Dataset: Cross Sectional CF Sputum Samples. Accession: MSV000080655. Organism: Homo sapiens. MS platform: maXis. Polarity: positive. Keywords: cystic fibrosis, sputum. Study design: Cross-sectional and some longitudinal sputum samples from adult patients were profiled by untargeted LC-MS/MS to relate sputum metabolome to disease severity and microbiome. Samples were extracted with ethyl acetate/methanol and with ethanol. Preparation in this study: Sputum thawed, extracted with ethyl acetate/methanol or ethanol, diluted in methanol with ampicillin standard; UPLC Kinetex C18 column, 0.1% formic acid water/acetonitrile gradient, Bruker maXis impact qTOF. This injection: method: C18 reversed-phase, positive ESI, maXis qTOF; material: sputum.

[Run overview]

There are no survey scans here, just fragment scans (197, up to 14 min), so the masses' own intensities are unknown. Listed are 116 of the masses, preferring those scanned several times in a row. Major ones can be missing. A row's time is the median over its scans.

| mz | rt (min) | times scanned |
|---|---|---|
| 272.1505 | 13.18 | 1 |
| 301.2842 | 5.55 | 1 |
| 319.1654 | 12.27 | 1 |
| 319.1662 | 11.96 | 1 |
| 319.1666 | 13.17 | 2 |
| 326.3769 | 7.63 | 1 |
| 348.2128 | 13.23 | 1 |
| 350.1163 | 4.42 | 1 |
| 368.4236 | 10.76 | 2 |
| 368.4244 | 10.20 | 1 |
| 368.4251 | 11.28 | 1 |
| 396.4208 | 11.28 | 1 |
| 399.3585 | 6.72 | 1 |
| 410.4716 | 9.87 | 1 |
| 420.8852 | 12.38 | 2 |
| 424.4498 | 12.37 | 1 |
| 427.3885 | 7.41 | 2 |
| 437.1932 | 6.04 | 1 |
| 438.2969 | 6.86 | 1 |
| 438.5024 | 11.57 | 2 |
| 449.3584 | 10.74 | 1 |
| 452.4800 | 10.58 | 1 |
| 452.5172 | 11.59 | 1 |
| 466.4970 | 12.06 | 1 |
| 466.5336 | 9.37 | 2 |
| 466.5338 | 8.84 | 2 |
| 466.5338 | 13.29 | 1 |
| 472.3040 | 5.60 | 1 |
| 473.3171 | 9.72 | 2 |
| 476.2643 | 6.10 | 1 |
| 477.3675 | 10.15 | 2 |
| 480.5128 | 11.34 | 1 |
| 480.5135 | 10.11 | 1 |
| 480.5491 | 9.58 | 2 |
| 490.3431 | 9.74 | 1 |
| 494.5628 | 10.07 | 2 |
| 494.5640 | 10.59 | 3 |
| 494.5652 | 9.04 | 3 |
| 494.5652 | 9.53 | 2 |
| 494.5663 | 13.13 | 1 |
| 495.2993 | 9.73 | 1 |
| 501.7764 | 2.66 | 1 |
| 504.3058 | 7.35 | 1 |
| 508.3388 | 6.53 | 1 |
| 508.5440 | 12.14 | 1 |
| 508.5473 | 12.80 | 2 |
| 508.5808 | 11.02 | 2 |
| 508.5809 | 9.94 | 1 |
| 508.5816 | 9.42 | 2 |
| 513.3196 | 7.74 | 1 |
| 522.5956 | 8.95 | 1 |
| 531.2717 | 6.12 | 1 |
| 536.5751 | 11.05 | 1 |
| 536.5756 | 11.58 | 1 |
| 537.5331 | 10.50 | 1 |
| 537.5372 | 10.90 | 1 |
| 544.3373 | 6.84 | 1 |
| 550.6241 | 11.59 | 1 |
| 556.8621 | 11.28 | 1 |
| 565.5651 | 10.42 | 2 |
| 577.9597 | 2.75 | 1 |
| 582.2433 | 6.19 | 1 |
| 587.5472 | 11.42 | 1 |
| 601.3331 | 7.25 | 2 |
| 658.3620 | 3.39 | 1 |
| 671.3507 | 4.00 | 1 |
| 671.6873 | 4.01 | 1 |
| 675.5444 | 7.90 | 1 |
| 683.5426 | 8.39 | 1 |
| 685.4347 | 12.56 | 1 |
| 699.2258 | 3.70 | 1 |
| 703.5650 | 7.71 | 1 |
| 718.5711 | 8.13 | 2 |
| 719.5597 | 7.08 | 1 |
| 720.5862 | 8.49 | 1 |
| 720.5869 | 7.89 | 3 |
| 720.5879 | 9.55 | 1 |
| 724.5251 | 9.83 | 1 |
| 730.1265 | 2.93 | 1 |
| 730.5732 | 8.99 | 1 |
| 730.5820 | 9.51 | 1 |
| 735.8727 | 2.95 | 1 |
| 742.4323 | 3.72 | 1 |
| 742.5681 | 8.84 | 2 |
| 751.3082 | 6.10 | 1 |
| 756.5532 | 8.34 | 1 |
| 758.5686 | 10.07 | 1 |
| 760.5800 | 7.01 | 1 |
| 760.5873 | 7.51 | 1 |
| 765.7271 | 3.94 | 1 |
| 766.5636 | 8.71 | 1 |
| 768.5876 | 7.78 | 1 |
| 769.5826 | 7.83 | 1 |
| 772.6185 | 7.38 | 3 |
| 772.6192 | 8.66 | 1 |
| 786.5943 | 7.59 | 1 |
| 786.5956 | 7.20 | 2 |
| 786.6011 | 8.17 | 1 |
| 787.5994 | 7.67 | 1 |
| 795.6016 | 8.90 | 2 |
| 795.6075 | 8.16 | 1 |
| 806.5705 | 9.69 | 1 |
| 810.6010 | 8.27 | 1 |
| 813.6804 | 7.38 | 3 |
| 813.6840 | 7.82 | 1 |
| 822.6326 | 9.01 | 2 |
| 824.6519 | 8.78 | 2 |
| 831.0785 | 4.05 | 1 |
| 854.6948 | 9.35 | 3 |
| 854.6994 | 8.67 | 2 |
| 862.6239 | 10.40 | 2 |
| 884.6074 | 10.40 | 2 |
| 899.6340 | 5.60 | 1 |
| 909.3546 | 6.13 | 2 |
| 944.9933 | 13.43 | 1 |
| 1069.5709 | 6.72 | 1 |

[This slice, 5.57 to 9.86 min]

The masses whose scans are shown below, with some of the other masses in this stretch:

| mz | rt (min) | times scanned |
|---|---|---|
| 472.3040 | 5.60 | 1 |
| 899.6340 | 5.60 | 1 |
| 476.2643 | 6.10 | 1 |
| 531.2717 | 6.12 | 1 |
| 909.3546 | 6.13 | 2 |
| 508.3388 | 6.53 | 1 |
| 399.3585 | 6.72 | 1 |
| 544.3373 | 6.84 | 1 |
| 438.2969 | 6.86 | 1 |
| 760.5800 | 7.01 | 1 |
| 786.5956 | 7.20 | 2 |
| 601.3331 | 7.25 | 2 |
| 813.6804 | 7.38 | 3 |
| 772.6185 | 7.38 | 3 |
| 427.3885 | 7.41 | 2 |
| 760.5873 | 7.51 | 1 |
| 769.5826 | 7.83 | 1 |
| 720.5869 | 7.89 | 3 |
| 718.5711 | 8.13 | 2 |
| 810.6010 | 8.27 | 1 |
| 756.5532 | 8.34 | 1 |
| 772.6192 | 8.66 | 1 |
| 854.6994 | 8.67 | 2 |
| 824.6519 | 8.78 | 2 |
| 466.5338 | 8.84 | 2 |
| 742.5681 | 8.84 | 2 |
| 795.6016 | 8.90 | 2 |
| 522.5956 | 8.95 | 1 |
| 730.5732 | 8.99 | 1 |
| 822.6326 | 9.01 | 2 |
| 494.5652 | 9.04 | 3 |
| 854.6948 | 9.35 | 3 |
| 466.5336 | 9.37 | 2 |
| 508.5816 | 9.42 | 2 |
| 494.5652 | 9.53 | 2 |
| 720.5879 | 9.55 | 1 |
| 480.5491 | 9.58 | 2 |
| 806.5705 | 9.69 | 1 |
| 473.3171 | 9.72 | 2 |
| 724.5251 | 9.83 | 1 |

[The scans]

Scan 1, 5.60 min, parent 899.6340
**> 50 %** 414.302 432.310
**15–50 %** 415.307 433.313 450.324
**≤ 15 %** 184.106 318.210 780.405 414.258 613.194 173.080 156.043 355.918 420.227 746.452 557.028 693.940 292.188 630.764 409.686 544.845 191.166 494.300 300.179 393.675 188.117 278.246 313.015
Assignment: Peaks explained: 432.310 C26H42NO4+, 414.302 C26H40NO3+. The ion is C52H87N2O10+.

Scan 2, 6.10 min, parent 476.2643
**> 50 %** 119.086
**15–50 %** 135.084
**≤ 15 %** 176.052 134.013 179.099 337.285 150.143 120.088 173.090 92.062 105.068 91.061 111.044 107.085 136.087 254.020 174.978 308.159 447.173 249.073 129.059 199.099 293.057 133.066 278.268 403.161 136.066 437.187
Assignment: Small ions: 119.086 C9H11+, 107.085 C8H11+. No formula scored well. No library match.

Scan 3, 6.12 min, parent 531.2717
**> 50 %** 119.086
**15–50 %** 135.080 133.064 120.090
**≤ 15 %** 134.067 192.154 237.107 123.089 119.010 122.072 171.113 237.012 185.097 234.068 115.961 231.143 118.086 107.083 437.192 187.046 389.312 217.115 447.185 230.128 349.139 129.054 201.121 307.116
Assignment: Small ions: 119.086 C9H11+, 118.086 C5H12NO2+. No formula scored well. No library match.

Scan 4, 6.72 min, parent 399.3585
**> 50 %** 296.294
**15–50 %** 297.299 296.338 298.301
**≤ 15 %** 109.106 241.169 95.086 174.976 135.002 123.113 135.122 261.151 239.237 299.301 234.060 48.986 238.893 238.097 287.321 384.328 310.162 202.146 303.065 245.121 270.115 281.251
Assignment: Ion C23H47N2O3+, likely [M+H]+ of C23H46N2O3; structure open. Class: Carboxylic acids and derivatives.
Ranked candidates for C23H46N2O3 [M+H]+: 0.50 pendecamaine, CCCCCCCCCCCCCCCC(=O)NCCC[N+](C)(C)CC(=O)[O-] | 0.50 something else

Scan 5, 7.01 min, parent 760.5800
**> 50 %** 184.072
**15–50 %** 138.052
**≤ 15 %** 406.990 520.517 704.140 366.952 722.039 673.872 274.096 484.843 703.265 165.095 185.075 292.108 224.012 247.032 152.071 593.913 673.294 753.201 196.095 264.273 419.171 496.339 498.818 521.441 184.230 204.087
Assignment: [M+H]+ of PC 34:1, C42H82NO8P (rule-based lipid annotation).

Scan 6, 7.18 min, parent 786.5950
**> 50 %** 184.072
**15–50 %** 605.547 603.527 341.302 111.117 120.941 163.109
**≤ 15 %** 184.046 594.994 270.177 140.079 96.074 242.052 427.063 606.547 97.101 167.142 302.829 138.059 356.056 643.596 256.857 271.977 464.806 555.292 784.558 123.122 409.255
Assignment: [M+H]+ of PC 36:2, C44H84NO8P (rule-based lipid annotation).

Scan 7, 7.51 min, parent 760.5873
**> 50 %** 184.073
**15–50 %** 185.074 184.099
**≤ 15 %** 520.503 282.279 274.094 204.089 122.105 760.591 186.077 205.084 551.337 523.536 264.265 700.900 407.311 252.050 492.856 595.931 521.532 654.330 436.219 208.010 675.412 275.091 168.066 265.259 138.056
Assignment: Fragments are those of a phosphatidylcholine. Mass fits PC 34:1, C42H82NO8P, as [M+H]+.

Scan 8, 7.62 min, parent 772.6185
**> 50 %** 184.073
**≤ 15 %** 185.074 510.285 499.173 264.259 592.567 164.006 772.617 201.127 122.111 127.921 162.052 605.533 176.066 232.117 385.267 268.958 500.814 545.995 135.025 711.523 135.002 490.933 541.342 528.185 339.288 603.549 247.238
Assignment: [M+H]+ of PC O-36:2, C44H86NO7P (rule-based lipid annotation).

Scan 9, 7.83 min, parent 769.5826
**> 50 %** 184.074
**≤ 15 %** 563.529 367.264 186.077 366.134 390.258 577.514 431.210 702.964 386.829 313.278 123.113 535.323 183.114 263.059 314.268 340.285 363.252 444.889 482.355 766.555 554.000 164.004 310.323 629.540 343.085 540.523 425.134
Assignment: Peaks explained: 367.264 C25H35O2+, 183.114 C7H20O3P+. A weak lead: SM 38:4;O3, C43H81N2O7P, [M+H]+.

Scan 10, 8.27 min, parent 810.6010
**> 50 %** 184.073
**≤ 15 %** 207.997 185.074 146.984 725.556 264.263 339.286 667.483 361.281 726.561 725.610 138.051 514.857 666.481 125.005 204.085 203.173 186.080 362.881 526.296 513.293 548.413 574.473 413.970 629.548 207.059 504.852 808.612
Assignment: Fragment formulas: 726.561 C45H77NO4P+, 666.481 C38H69NO6P+, 146.984 C4H4O4P+. Likely the lipid PC 38:4 (C46H84NO8P, [M+H]+).

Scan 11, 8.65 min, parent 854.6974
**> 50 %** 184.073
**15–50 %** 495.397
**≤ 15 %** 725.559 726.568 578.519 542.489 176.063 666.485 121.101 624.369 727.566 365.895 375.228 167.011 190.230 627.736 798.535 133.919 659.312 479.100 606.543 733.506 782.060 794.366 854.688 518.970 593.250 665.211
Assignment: Fragment formulas: 727.566 C42H80O7P+, 606.543 C38H72NO4+, 495.397 C30H56O3P+, 375.228 C19H36O5P+, 167.011 C4H8O5P+, 121.101 C9H13+. ether phosphatidylcholine; PC O-42:3; C50H96NO7P; [M+H]+. Sum composition; the individual chains are not resolved.

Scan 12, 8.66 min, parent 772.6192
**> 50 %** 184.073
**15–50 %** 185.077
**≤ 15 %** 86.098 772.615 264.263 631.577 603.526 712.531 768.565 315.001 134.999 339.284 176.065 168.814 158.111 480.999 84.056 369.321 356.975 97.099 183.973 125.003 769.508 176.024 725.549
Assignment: Lipid: PC O-36:2 (C44H86NO7P, [M+H]+).

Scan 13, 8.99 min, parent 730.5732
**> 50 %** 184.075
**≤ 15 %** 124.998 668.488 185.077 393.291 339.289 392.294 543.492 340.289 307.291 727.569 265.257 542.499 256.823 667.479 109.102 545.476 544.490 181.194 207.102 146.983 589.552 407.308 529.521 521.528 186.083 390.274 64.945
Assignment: Tentative composition C41H81NO7P+.

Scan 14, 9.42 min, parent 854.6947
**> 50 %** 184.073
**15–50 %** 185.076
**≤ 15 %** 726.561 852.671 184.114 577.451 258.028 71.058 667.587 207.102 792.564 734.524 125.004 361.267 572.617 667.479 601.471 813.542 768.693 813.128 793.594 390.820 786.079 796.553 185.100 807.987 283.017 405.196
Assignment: Level 3: PC O-42:3 | C50H96NO7P | [M+H]+.

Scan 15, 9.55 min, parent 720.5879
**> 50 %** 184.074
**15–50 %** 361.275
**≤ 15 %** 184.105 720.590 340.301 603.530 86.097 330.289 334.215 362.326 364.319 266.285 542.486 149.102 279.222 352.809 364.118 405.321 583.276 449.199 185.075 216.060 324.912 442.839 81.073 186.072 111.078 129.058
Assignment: Assigned product ions: 364.319 C23H42NO2+, 362.326 C20H44NO4+, 361.275 C23H37O3+, 340.301 C24H38N+, 266.285 C18H36N+, 86.097 C5H12N+. [M+H]+ of PC O-32:0, C40H82NO7P (rule-based lipid annotation).

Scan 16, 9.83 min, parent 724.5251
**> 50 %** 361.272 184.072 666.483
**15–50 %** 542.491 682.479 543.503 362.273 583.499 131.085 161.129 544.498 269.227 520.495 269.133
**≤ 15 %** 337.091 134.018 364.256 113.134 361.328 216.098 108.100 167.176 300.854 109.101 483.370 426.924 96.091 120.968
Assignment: Precursor loses C3H6 to 682.479. Assigned product ions: 682.479 C38H69NO7P+, 666.483 C38H69NO6P+, 542.491 C36H64NO2+, 361.272 C23H37O3+, 269.227 C20H29+, 131.085 C10H11+. Tentative composition C41H75NO7P+. Class: Glycerophospholipids.

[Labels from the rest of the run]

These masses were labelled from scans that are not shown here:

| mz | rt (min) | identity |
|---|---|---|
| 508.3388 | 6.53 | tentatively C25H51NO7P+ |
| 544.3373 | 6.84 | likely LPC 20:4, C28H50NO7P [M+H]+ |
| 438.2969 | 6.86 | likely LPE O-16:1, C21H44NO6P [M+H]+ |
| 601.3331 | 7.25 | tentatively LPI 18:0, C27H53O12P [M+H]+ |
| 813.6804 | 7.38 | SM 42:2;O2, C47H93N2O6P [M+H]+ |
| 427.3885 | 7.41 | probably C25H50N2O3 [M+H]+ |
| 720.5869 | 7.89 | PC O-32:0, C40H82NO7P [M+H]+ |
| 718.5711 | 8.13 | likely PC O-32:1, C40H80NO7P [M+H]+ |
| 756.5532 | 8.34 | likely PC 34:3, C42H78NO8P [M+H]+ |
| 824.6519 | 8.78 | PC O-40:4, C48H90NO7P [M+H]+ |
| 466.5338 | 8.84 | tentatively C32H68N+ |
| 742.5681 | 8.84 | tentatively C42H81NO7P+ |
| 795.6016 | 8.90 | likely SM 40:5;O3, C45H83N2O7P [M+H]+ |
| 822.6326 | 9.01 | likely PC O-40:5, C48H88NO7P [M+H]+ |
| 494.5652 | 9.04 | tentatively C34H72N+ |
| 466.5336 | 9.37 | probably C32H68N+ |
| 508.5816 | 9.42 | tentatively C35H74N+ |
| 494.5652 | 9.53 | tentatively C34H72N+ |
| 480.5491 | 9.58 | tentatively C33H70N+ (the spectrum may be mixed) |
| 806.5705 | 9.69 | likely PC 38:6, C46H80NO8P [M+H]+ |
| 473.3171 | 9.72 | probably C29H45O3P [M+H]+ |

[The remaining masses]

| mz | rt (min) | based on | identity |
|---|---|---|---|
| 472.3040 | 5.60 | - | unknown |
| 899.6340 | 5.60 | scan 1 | C52H87N2O10+ |
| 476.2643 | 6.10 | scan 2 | unknown |
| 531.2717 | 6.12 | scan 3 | unknown |
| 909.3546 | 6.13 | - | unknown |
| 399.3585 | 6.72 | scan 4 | probably C23H46N2O3 [M+H]+ |
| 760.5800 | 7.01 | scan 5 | PC 34:1, C42H82NO8P [M+H]+ |
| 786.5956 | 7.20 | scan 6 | PC 36:2, C44H84NO8P [M+H]+ |
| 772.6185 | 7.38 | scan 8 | PC O-36:2, C44H86NO7P [M+H]+ |
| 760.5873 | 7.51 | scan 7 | PC 34:1, C42H82NO8P [M+H]+ |
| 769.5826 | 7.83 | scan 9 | tentatively SM 38:4;O3, C43H81N2O7P [M+H]+ |
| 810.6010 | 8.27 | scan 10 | likely PC 38:4, C46H84NO8P [M+H]+ |
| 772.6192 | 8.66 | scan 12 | PC O-36:2, C44H86NO7P [M+H]+ |
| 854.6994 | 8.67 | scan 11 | PC O-42:3, C50H96NO7P [M+H]+ |
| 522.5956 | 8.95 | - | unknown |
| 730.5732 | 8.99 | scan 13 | tentatively C41H81NO7P+ |
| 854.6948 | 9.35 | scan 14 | PC O-42:3, C50H96NO7P [M+H]+ |
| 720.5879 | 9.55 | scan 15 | PC O-32:0, C40H82NO7P [M+H]+ |
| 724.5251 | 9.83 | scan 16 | tentatively C41H75NO7P+ |